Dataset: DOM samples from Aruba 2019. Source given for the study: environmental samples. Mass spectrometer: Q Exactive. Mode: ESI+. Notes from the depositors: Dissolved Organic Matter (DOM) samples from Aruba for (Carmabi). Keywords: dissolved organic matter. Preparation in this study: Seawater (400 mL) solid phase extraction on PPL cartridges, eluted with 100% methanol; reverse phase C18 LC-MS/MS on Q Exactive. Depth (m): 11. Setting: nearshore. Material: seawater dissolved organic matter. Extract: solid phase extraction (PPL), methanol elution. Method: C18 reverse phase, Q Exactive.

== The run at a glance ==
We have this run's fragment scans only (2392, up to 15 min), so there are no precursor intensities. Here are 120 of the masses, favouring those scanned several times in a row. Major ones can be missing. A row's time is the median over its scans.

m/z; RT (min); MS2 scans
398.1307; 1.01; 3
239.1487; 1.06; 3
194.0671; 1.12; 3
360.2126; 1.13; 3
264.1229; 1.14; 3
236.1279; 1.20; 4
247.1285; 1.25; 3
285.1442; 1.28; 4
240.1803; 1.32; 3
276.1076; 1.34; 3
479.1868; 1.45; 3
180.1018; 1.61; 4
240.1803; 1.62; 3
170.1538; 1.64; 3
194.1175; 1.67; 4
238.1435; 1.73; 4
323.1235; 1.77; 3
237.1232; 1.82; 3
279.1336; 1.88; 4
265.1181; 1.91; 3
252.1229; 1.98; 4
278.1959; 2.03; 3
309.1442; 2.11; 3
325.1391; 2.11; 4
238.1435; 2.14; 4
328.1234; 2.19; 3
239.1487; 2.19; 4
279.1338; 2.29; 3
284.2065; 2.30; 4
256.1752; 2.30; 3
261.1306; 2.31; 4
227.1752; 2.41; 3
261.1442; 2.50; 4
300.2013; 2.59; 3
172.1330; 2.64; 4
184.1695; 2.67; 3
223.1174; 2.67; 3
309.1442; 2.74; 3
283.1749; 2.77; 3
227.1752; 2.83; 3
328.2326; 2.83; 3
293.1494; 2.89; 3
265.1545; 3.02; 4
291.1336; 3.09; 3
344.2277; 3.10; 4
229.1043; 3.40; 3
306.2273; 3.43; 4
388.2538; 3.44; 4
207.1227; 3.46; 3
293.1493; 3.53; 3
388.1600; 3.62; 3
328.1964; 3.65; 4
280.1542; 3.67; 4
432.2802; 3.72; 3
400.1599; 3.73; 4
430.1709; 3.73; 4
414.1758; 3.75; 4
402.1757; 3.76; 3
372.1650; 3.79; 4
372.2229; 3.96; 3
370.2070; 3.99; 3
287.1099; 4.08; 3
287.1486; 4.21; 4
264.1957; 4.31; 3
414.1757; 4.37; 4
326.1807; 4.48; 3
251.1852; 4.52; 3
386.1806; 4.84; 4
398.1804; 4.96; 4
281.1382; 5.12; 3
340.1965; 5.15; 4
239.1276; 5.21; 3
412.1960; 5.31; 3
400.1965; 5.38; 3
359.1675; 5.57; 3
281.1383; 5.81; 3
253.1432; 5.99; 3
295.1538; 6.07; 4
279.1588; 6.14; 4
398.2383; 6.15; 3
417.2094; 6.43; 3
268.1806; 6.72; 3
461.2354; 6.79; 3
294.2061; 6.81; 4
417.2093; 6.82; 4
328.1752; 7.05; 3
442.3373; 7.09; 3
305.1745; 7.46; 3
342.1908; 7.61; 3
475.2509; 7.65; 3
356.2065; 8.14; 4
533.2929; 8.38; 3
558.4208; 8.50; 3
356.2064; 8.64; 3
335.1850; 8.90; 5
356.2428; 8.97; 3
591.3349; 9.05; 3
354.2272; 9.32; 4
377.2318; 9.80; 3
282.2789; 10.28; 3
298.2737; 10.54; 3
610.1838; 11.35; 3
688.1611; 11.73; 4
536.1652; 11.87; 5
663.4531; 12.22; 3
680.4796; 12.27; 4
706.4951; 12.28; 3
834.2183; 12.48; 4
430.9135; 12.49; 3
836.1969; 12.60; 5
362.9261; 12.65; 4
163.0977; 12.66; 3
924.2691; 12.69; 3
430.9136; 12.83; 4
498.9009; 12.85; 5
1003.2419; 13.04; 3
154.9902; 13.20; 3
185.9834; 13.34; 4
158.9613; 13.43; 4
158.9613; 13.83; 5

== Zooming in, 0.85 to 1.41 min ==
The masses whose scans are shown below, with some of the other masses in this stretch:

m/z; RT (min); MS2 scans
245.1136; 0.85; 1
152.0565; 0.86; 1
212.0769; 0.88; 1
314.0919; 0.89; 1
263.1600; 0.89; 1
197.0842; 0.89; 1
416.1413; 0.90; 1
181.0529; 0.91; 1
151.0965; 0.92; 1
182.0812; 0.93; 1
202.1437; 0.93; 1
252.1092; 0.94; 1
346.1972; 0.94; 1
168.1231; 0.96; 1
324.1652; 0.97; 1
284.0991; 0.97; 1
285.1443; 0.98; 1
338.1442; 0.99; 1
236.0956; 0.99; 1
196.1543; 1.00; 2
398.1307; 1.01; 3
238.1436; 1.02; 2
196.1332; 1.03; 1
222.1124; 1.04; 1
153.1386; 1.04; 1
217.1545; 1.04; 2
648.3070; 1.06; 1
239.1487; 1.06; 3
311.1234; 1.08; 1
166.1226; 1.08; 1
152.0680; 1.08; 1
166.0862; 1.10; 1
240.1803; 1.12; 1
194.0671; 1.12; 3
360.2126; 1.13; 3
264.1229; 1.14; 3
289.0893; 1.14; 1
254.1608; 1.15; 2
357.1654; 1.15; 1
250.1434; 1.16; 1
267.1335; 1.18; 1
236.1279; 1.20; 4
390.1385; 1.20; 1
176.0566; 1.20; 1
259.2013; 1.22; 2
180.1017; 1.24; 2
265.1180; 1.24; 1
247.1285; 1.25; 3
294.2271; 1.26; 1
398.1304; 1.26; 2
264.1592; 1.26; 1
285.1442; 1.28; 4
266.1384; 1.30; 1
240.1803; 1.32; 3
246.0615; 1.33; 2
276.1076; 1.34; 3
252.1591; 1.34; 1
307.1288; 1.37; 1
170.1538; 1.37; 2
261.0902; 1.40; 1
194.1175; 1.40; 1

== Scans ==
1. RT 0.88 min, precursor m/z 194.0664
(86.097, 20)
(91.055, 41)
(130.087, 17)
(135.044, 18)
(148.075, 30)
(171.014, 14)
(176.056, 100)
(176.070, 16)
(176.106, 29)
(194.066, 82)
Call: Likely formula C6H11NO6 ([M+H]+, ion C6H12NO6+).

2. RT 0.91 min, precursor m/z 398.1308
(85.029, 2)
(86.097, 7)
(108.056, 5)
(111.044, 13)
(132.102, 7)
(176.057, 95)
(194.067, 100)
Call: By mass alone: 132.102 C6H14NO2+, 111.044 C6H7O2+, 86.097 C5H12N+. Formula: undetermined. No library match.

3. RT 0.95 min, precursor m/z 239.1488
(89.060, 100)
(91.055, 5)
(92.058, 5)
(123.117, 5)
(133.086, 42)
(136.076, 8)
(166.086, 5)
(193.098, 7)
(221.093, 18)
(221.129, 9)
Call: Formula candidates: C10H23O6+, score 0.67. Top candidate: [M+H]+ of C10H22O6. Assuming C10H23O6+: assigned product ions: 133.086 C6H13O3+, 123.117 C9H15+, 91.055 C7H7+, 89.060 C4H9O2+. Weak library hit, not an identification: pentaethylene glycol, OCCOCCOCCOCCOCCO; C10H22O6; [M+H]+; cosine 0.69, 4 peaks.

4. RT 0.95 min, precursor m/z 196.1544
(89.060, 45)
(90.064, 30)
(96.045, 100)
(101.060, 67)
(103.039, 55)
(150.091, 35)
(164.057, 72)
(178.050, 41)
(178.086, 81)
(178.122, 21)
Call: Formula: undetermined. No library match.

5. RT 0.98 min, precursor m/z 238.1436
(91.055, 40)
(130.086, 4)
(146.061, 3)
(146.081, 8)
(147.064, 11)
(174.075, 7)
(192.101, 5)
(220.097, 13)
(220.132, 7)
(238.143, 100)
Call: Tentative composition C13H20NO3+. The call may need more than this one scan. Estimated probability 0.81.
Annotated peaks: 91.055 C7H7+ | 130.086 C6H12NO2+ | 146.081 C6H12NO3+ loss of C7H8 | 238.143 precursor

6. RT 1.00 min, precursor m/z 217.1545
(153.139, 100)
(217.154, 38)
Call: Likely formula C10H20N2O3 ([M+H]+, ion C10H21N2O3+). Estimated probability 0.86.
Annotated peaks: 153.139 C9H17N2+ loss of CH2O2 + H2O | 217.154 precursor

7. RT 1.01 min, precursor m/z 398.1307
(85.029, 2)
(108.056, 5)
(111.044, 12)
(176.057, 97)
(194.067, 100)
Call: Formula candidates: C15H20N5O8+, score 0.60. Top candidate: [M+H]+ of C15H19N5O8. Assuming C15H20N5O8+: fragments: 194.067 C7H8N5O2+, 176.057 C7H6N5O+, 111.044 C6H7O2+, 108.056 C5H6N3+. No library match.

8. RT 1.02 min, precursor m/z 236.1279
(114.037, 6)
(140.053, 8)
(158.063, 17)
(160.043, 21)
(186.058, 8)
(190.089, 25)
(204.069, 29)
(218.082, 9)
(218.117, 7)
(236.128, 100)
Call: Tentative composition C13H18NO3+.

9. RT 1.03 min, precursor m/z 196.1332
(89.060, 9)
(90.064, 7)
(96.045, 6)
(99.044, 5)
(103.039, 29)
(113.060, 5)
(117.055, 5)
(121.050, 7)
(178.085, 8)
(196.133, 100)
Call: The ion is C11H18NO2+.

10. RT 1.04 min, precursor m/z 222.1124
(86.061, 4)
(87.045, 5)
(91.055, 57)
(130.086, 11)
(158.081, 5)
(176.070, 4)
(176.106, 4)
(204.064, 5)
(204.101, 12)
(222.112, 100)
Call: Likely formula C12H15NO3 ([M+H]+, ion C12H16NO3+). Estimated probability 0.88.
Annotated peaks: 86.061 C4H8NO+ | 87.045 C4H7O2+ | 91.055 C7H7+ | 130.086 C6H12NO2+ loss of C6H4O | 158.081 C7H12NO3+ loss of C5H4 | 204.101 C12H14NO2+ loss of H2O | 222.112 precursor

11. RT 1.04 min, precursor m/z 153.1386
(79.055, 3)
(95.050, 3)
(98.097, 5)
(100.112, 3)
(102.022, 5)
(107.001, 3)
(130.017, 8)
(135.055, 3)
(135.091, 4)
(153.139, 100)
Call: The ion is C9H17N2+. Possibly formed in the source.

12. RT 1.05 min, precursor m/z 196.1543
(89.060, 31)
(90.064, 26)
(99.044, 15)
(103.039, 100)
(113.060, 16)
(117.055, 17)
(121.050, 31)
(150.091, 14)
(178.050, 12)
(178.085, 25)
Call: Tentative composition C8H22NO4+. The call may need more than this one scan.

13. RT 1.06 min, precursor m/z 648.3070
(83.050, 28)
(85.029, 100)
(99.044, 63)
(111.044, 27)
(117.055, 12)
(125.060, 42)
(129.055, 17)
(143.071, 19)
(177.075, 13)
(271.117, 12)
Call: Likely formula C26H46O17 ([M+NH4]+, ion C26H50NO17+). Estimated probability 0.83. Class: Organooxygen compounds.
Chance of each structure for C26H46O17 [M+NH4]+: COC1C(C)OC(OC2C(C)OC(OC3C(O)C(C)OC(OC4C(O)OC(C)C(O)C4O)C3O)C(OC)C2O)C(O)C1O 6% | COC1C(OC2C(O)C(C)OC(OC3C(O)C(C)OC(OC4C(O)OC(C)C(O)C4O)C3O)C2OC)OC(C)C(O)C1O 6% | COC1C(OC2C(C)OC(OC3C(O)C(C)OC(OC4C(O)OC(C)C(O)C4O)C3O)C(OC)C2O)OC(C)C(O)C1O 6% | something else 82%
Annotated peaks: 83.050 C5H7O+ | 85.029 C4H5O2+ | 99.044 C5H7O2+ | 111.044 C6H7O2+ | 117.055 C5H9O3+ | 125.060 C7H9O2+ | 129.055 C6H9O3+ | 143.071 C7H11O3+ | 177.075 C7H13O5+

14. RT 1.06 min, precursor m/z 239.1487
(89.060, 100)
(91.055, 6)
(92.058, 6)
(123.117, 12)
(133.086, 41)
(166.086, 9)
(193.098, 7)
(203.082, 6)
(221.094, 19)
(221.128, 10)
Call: Formula candidates: C10H23O6+, score 0.68. Top candidate: [M+H]+ of C10H22O6. Assuming C10H23O6+: fragment formulas: 133.086 C6H13O3+, 123.117 C9H15+, 91.055 C7H7+, 89.060 C4H9O2+. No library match.

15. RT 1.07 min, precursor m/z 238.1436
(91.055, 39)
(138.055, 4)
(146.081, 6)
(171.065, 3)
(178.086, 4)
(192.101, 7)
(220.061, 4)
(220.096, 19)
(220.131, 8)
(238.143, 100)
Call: Likely formula C13H19NO3 ([M+H]+, ion C13H20NO3+). Estimated probability 0.91.
Annotated peaks: 91.055 C7H7+ | 138.055 C7H8NO2+ | 146.081 C6H12NO3+ loss of C7H8 | 178.086 C10H12NO2+ loss of C3H8O | 238.143 precursor

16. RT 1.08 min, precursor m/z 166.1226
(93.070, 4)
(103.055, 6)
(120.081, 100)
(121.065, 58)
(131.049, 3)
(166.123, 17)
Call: The ion is C10H16NO+. Estimated probability 1.00.
Annotated peaks: 103.055 C8H7+ | 120.081 C8H10N+ loss of C2H6O | 121.065 C8H9O+ loss of C2H7N | 166.123 precursor

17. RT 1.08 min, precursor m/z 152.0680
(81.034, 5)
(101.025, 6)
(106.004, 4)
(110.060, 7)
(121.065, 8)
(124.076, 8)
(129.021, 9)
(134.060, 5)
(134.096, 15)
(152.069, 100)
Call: By mass alone: 110.060 C6H8NO+. Formula: undetermined. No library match.

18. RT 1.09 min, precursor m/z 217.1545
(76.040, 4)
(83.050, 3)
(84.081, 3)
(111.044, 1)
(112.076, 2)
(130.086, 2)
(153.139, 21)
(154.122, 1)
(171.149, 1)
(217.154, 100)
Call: Likely formula C10H20N2O3 ([M+H]+, ion C10H21N2O3+). Estimated probability 0.83.
Annotated peaks: 76.040 C2H6NO2+ | 83.050 C5H7O+ | 84.081 C5H10N+ | 111.044 C6H7O2+ | 112.076 C6H10NO+ | 130.086 C6H12NO2+ loss of C4H9NO | 153.139 C9H17N2+ loss of CH2O2 + H2O | 154.122 C9H16NO+ loss of CH5NO2 | 171.149 C9H19N2O+ loss of CH2O2 | 217.154 precursor

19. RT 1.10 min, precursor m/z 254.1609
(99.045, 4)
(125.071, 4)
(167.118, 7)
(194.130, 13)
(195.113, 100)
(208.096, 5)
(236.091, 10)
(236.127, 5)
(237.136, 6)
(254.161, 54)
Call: Tentatively Verpacamide A, NC(N)=NCCCC1NC(=O)C2CCCN2C1=O or a related isomer (C11H19N5O2, [M+H]+). Estimated probability 0.56. Class: Carboxylic acids and derivatives.
Annotated peaks: 99.045 C5H7O2+ | 125.071 C6H9N2O+ | 167.118 C9H15N2O+ loss of C2H5N3O | 195.113 C10H15N2O2+ loss of CH5N3 | 237.136 C11H17N4O2+ loss of NH3 | 254.161 precursor

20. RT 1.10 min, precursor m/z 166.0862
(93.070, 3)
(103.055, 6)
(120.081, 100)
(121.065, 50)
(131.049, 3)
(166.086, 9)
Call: Tentative: Phenylalanine (C9H11NO2, [M+H]+), NC(Cc1ccccc1)C(=O)O, or a close isomer. Class: Organic acids and derivatives / Carboxylic acids and derivatives.
Annotated peaks: 93.070 C7H9+ loss of C2H3NO2 | 103.055 C8H7+ loss of CH5NO2 | 120.081 C8H10N+ loss of CH2O2 | 131.049 C9H7O+ loss of H2O + NH3 | 166.086 precursor

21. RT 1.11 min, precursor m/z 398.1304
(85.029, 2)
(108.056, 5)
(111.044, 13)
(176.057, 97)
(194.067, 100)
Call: Formula candidates: C15H20N5O8+, score 0.88. Top candidate: [M+H]+ of C15H19N5O8. Assuming C15H20N5O8+: assigned product ions: 111.044 C6H7O2+, 108.056 C5H6N3+. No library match.

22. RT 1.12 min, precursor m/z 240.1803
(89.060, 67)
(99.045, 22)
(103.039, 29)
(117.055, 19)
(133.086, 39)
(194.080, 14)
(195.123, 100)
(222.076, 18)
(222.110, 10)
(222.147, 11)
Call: Likely formula C10H22O5 ([M+NH4]+, ion C10H26NO5+). Estimated probability 0.89. Class: Organooxygen compounds.
Chance of each structure for C10H22O5 [M+NH4]+: 3,6,9,12-Tetraoxatetradecan-1-ol, CCOCCOCCOCCOCCO 43% | something else 57%
Annotated peaks: 89.060 C4H9O2+ | 99.045 C5H7O2+ | 103.039 C4H7O3+ | 117.055 C5H9O3+ | 195.123 C8H19O5+ loss of C2H7N

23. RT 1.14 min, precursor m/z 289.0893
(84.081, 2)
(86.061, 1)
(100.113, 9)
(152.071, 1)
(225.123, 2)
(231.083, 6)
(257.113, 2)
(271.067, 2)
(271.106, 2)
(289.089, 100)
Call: By mass alone: 152.071 C8H10NO2+, 86.061 C4H8NO+, 84.081 C5H10N+. Commonly read as 84.081 (lysine or pipecolate immonium), though other structures fit. Formula: undetermined. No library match.

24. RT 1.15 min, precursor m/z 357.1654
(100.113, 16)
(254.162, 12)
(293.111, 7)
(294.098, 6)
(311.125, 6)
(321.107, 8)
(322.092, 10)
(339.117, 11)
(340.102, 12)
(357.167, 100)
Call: Precursor loses C2H6O to 311.125. By mass alone: 100.113 C6H14N+. Formula: undetermined. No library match.

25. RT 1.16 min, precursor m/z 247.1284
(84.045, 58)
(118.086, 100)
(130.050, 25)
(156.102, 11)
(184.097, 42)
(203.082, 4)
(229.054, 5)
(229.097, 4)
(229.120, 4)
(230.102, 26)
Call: [M+H]+ of C10H18N2O5, probably gamma-glutamylvaline, CC(C)C(NC(=O)CCC(N)C(=O)O)C(=O)O. Estimated probability 0.70.
Chance of each structure for C10H18N2O5 [M+H]+: gamma-glutamylvaline, CC(C)C(NC(=O)CCC(N)C(=O)O)C(=O)O 70% | 2-amino-5-[[(1S)-1-carboxybutyl]amino]-5-oxopentanoic acid, CCCC(NC(=O)CCC(N)C(=O)O)C(=O)O 8% | something else 22%
Annotated peaks: 84.045 C4H6NO+ | 118.086 C5H12NO2+ from *NC(C(=O)O)C(C)C | 130.050 C5H8NO3+ from *C(=O)CCC(N)C(=O)O | 156.102 C8H14NO2+ loss of C2H5NO3 | 184.097 C9H14NO3+ loss of CH5NO2 | 230.102 C10H16NO5+ loss of NH3

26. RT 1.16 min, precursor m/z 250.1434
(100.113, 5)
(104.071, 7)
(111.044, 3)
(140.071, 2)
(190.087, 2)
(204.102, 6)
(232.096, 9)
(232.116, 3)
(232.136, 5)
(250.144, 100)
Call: The ion is C14H20NO3+. Estimated probability 0.99.
Annotated peaks: 100.113 C6H14N+ | 104.071 C4H10NO2+ | 111.044 C6H7O2+ | 140.071 C7H10NO2+ | 190.087 C11H12NO2+ loss of C3H8O | 204.102 C12H14NO2+ loss of C2H6O | 250.144 precursor

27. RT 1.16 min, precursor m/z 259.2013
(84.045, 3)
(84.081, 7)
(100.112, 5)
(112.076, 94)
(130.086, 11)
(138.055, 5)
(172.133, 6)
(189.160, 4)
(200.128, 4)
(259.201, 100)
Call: The ion is C13H27N2O3+. Estimated probability 0.98.
Annotated peaks: 84.081 C5H10N+ | 100.112 C6H14N+ | 112.076 C6H10NO+ | 130.086 C6H12NO2+ | 138.055 C7H8NO2+ | 172.133 C9H18NO2+ loss of C4H9NO | 189.160 C9H21N2O2+ loss of C4H6O | 200.128 C10H18NO3+ loss of C3H9N | 259.201 precursor

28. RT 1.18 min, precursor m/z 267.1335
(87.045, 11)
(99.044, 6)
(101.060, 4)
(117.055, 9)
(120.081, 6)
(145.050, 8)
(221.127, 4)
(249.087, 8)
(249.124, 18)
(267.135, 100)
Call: The ion is C13H19N2O4+. Estimated probability 0.93.
Annotated peaks: 87.045 C4H7O2+ | 99.044 C5H7O2+ | 101.060 C5H9O2+ | 117.055 C5H9O3+ | 120.081 C8H10N+ | 145.050 C6H9O4+ | 249.124 C13H17N2O3+ loss of H2O | 267.135 precursor

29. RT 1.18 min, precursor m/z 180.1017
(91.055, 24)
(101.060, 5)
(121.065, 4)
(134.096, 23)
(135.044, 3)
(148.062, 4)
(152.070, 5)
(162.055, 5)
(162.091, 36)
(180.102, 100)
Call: Likely formula C10H13NO2 ([M+H]+, ion C10H14NO2+). Estimated probability 0.91.
Chance of each structure for C10H13NO2 [M+H]+: 2-(benzylamino)propanoic acid, CC(NCc1ccccc1)C(=O)O 33% | something else 67%
Annotated peaks: 91.055 C7H7+ loss of C3H7NO2 | 101.060 C5H9O2+ loss of C5H5N | 121.065 C8H9O+ loss of C2H5NO | 134.096 C9H12N+ loss of CH2O2 | 135.044 C8H7O2+ loss of C2H7N | 152.070 C8H10NO2+ loss of C2H4 | 162.091 C10H12NO+ loss of H2O | 180.102 precursor

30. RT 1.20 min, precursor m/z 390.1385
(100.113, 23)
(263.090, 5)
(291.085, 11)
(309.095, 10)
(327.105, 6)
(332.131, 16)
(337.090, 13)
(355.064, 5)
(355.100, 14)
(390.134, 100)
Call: By mass alone: 100.113 C6H14N+. Formula: undetermined. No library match.

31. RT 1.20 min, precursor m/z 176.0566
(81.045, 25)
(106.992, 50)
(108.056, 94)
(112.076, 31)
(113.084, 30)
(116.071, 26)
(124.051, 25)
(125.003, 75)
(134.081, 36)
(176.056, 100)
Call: Tentative composition C7H6N5O+.

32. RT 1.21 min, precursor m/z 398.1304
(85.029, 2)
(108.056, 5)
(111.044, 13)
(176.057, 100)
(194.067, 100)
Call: Formula candidates: C15H20N5O8+, score 0.87. Top candidate: [M+H]+ of C15H19N5O8. Assuming C15H20N5O8+: assigned ions: 111.044 C6H7O2+, 108.056 C5H6N3+. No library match.

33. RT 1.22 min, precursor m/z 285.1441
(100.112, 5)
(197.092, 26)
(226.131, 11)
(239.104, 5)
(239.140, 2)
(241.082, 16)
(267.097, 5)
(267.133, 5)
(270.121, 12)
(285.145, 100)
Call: Likely formula C13H20N2O5 ([M+H]+, ion C13H21N2O5+). Estimated probability 0.96. Class: Carboxylic acids and derivatives.
Chance of each structure for C13H20N2O5 [M+H]+: Palythene, CC=CNC1=C(OC)C(=NCC(=O)O)CC(O)(CO)C1 31% | something else 69%
Annotated peaks: 100.112 C6H14N+ | 197.092 C9H13N2O3+ loss of C4H8O2 | 226.131 C11H18N2O3+• | 239.140 C12H19N2O3+ loss of CH2O2 | 241.082 C10H13N2O5+ loss of C3H8 | 270.121 C12H18N2O5+• | 285.145 precursor

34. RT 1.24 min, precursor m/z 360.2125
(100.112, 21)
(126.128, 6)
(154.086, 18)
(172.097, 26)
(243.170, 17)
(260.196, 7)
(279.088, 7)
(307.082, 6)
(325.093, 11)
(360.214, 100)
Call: The ion is C16H30N3O6+. Estimated probability 0.98. Class: Carboxylic acids and derivatives.
Annotated peaks: 100.112 C6H14N+ | 126.128 C8H16N+ | 154.086 C8H12NO2+ | 172.097 C8H14NO3+ | 243.170 C12H23N2O3+ | 260.196 C12H26N3O3+ | 360.214 precursor

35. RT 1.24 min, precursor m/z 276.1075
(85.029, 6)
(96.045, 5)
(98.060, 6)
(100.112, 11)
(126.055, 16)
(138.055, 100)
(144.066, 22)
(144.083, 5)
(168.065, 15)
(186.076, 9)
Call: The ion is C11H18NO7+. Estimated probability 1.00. Class: Organooxygen compounds.
Annotated peaks: 85.029 C4H5O2+ | 96.045 C5H6NO+ | 98.060 C5H8NO+ | 100.112 C6H14N+ | 126.055 C6H8NO2+ | 138.055 C7H8NO2+ | 144.066 C6H10NO3+ | 168.065 C8H10NO3+ | 186.076 C8H12NO4+ loss of C3H6O3

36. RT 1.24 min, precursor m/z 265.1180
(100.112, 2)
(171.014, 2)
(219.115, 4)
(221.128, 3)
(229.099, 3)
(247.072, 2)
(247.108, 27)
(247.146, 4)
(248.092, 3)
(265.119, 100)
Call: The ion is C13H17N2O4+. Estimated probability 1.00.
Annotated peaks: 221.128 C12H17N2O2+ loss of CO2 | 247.108 C13H15N2O3+ loss of H2O | 248.092 C13H14NO4+ loss of NH3 | 265.119 precursor

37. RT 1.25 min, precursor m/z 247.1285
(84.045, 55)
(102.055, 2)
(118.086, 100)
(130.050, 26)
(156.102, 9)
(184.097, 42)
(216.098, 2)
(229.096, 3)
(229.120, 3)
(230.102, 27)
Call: [M+H]+ of C10H18N2O5, probably gamma-glutamylvaline, CC(C)C(NC(=O)CCC(N)C(=O)O)C(=O)O. Estimated probability 0.72. Class: Carboxylic acids and derivatives.
Chance of each structure for C10H18N2O5 [M+H]+: gamma-glutamylvaline, CC(C)C(NC(=O)CCC(N)C(=O)O)C(=O)O 72% | 2-amino-5-[[(1S)-1-carboxybutyl]amino]-5-oxopentanoic acid, CCCC(NC(=O)CCC(N)C(=O)O)C(=O)O 8% | something else 20%
Annotated peaks: 84.045 C4H6NO+ | 118.086 C5H12NO2+ from *NC(C(=O)O)C(C)C | 130.050 C5H8NO3+ from *C(=O)CCC(N)C(=O)O | 156.102 C8H14NO2+ loss of C2H5NO3 | 184.097 C9H14NO3+ loss of CH5NO2 | 230.102 C10H16NO5+ loss of NH3

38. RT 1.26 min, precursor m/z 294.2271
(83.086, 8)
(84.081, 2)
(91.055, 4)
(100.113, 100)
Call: Likely formula C14H31NO5 ([M+H]+, ion C14H32NO5+). Estimated probability 0.99. Class: Organooxygen compounds.
Chance of each structure for C14H31NO5 [M+H]+: NCCCCCCOCCOCCOCCOCCO (in silico) 14% | something else 86%
Annotated peaks: 83.086 C6H11+ | 91.055 C7H7+ | 100.113 C6H14N+

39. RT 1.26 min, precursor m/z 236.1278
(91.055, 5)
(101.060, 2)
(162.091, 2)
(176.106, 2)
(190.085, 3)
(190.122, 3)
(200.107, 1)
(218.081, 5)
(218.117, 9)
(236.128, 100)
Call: The ion is C13H18NO3+. Estimated probability 1.00.
Annotated peaks: 91.055 C7H7+ | 101.060 C5H9O2+ | 162.091 C10H12NO+ loss of C3H6O2 | 176.106 C11H14NO+ loss of C2H4O2 | 200.107 C13H14NO+ loss of 2 H2O | 218.117 C13H16NO2+ loss of H2O | 236.128 precursor

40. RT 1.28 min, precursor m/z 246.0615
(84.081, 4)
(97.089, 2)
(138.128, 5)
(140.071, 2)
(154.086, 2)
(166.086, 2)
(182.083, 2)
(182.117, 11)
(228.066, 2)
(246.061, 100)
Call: By mass alone: 140.071 C7H10NO2+. Formula: undetermined. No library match.

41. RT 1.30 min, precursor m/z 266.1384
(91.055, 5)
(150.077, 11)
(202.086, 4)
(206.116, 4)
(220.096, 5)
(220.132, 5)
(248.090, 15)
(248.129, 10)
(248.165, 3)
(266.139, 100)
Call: The ion is C14H20NO4+. Estimated probability 0.99.
Annotated peaks: 91.055 C7H7+ | 202.086 C12H12NO2+ | 248.129 C14H18NO3+ loss of H2O | 266.139 precursor

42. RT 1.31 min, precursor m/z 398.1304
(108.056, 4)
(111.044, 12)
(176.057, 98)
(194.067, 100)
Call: By mass alone: 111.044 C6H7O2+. Formula: undetermined. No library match.

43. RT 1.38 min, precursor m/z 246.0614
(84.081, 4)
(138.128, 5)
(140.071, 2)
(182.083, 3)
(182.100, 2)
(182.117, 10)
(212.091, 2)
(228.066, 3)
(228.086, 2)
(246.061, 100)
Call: By mass alone: 140.071 C7H10NO2+, 84.081 C5H10N+. Commonly read as 84.081 (lysine or pipecolate immonium), though other structures fit. Formula: undetermined. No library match.

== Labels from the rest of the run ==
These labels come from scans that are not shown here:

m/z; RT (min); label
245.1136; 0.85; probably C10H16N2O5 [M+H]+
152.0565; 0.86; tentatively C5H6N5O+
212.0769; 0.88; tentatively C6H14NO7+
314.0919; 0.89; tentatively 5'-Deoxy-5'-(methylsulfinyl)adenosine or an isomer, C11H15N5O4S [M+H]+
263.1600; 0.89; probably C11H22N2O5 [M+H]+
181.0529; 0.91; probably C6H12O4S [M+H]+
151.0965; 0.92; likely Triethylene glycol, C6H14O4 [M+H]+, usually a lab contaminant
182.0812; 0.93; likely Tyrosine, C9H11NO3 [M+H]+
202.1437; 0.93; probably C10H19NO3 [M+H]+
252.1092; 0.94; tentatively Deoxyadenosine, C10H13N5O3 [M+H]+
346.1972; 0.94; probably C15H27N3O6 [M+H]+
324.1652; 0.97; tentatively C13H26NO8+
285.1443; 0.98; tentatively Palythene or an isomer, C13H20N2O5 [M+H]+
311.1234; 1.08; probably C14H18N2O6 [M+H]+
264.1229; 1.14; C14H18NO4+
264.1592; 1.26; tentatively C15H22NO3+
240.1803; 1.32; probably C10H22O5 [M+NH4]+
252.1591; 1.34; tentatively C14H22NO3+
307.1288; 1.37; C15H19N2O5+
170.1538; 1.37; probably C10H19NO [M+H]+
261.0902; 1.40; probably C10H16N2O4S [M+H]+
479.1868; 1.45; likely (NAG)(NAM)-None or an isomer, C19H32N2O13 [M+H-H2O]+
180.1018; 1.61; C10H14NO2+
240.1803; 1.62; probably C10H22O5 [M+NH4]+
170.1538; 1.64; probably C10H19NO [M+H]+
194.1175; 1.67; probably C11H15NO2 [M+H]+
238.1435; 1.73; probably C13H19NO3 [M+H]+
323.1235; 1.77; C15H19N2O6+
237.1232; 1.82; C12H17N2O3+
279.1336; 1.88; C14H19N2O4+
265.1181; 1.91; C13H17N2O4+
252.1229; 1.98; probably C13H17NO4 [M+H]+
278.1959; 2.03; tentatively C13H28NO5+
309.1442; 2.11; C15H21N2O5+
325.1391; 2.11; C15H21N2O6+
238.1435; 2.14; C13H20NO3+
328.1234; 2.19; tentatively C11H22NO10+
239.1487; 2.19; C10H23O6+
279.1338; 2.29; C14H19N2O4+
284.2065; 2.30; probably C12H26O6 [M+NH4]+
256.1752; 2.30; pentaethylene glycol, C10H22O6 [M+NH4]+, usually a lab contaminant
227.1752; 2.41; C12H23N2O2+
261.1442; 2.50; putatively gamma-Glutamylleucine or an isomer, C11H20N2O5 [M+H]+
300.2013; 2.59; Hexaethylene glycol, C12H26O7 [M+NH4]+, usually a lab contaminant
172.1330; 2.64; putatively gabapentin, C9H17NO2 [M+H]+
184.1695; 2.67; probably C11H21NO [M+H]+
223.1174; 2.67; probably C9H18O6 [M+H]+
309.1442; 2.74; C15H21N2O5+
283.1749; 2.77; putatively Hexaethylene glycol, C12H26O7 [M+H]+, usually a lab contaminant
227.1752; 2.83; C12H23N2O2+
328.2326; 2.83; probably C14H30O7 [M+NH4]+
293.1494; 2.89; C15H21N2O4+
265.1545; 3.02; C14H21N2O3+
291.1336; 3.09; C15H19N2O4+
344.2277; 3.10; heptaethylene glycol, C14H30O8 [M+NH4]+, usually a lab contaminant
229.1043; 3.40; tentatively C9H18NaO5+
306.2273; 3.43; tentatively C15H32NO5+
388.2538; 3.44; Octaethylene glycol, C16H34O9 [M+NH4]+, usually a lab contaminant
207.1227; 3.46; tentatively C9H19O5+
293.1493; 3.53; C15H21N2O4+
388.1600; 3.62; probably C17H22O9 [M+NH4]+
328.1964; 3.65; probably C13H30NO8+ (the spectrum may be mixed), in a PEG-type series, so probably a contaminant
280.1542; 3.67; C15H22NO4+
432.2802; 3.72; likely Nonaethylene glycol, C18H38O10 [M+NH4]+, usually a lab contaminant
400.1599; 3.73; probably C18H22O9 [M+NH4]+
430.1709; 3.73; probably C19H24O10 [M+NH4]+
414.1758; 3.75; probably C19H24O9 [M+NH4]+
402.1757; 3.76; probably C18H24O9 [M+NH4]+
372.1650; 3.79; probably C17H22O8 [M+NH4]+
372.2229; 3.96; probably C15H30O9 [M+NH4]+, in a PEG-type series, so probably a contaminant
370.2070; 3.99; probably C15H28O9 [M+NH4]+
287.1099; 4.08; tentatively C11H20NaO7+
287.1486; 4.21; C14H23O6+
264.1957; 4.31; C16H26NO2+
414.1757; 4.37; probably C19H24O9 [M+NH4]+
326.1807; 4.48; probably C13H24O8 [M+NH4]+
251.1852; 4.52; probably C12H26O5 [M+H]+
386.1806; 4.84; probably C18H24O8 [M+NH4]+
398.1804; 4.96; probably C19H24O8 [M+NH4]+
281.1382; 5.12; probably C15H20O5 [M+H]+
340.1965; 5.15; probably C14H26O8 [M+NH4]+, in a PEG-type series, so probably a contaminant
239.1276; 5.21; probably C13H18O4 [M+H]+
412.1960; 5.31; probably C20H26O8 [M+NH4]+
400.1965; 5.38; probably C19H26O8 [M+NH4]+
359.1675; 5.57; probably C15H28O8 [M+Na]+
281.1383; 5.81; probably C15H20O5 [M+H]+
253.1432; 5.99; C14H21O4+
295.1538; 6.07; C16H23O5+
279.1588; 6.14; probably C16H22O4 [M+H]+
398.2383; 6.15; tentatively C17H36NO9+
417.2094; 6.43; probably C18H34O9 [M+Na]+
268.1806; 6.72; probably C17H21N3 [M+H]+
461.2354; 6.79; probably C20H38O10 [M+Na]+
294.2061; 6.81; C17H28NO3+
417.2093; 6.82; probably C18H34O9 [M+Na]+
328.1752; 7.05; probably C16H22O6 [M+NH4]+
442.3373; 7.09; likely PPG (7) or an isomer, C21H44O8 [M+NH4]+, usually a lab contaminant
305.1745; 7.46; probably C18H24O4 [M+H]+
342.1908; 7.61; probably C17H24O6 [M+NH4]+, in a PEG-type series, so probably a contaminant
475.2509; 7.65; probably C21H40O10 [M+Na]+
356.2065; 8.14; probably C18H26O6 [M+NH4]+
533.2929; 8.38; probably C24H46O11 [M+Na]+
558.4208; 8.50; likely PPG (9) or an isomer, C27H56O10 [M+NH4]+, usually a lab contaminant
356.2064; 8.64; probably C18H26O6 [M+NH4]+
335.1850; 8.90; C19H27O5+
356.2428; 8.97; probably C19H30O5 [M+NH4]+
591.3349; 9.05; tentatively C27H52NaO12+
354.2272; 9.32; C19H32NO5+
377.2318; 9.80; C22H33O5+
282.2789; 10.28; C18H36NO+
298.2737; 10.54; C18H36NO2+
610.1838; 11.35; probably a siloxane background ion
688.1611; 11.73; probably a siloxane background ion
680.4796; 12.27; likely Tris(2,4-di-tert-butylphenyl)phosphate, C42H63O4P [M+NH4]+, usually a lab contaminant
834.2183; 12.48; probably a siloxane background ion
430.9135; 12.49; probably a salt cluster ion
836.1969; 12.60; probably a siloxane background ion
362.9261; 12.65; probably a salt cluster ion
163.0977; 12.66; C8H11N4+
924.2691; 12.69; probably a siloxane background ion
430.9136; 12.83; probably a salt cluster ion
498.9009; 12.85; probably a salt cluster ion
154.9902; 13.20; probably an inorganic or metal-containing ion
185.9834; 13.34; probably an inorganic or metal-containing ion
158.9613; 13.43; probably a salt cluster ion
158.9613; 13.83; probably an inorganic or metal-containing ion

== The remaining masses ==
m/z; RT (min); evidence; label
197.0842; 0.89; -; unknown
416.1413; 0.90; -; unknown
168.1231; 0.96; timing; probably [M+NH4]+ of the molecule that gives 151.0965 (likely Triethylene glycol), usually a lab contaminant
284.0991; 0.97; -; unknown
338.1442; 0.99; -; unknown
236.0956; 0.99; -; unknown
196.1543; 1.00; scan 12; tentatively C8H22NO4+
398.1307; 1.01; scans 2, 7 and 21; unknown
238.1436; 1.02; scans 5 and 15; probably C13H19NO3 [M+H]+
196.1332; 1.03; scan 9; probably C11H18NO2+
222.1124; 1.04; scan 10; probably C12H15NO3 [M+H]+
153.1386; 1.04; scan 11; probably C9H17N2+
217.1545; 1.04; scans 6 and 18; probably C10H20N2O3 [M+H]+
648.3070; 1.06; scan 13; probably C26H46O17 [M+NH4]+
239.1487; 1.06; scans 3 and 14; unknown
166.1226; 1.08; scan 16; C10H16NO+
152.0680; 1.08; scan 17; unknown
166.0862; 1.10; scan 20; tentatively Phenylalanine or an isomer, C9H11NO2 [M+H]+
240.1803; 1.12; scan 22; probably C10H22O5 [M+NH4]+
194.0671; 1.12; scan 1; probably C6H11NO6 [M+H]+
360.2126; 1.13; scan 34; C16H30N3O6+
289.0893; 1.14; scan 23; unknown
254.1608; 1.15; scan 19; tentatively Verpacamide A or an isomer, C11H19N5O2 [M+H]+
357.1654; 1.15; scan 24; unknown
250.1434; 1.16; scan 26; C14H20NO3+
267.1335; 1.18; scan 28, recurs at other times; C13H19N2O4+ (perhaps background, or a peak's tail)
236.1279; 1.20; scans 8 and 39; tentatively C13H18NO3+
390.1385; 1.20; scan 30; unknown
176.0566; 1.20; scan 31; tentatively C7H6N5O+
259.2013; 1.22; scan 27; C13H27N2O3+
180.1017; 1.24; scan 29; probably C10H13NO2 [M+H]+
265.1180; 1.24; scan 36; C13H17N2O4+
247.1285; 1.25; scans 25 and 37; likely gamma-glutamylvaline, C10H18N2O5 [M+H]+
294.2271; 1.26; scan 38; probably C14H31NO5 [M+H]+
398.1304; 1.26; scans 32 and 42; unknown
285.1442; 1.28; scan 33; probably C13H20N2O5 [M+H]+
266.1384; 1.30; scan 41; C14H20NO4+
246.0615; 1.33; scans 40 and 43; unknown
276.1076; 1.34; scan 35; C11H18NO7+
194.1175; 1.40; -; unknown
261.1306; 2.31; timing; probably [M+Na]+ of the molecule that gives 256.1752 (pentaethylene glycol), usually a lab contaminant
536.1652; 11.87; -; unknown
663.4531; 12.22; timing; probably [M+H]+ of the molecule that gives 680.4796 (likely Tris(2,4-di-tert-butylphenyl)phosphate), usually a lab contaminant
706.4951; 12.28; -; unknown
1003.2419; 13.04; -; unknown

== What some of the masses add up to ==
- At 0.92 min, 2 masses probably come from one molecule, likely Triethylene glycol (C6H14O4), usually a lab contaminant: 151.0965 [M+H]+ and 168.1231 [M+NH4]+.
- At 2.30 min, 2 masses probably come from one molecule, pentaethylene glycol (C10H22O6), usually a lab contaminant: 256.1752 [M+NH4]+ and 261.1306 [M+Na]+.
- At 12.27 min, 2 masses probably come from one molecule, likely Tris(2,4-di-tert-butylphenyl)phosphate (C42H63O4P), usually a lab contaminant: 680.4796 [M+NH4]+ and 663.4531 [M+H]+.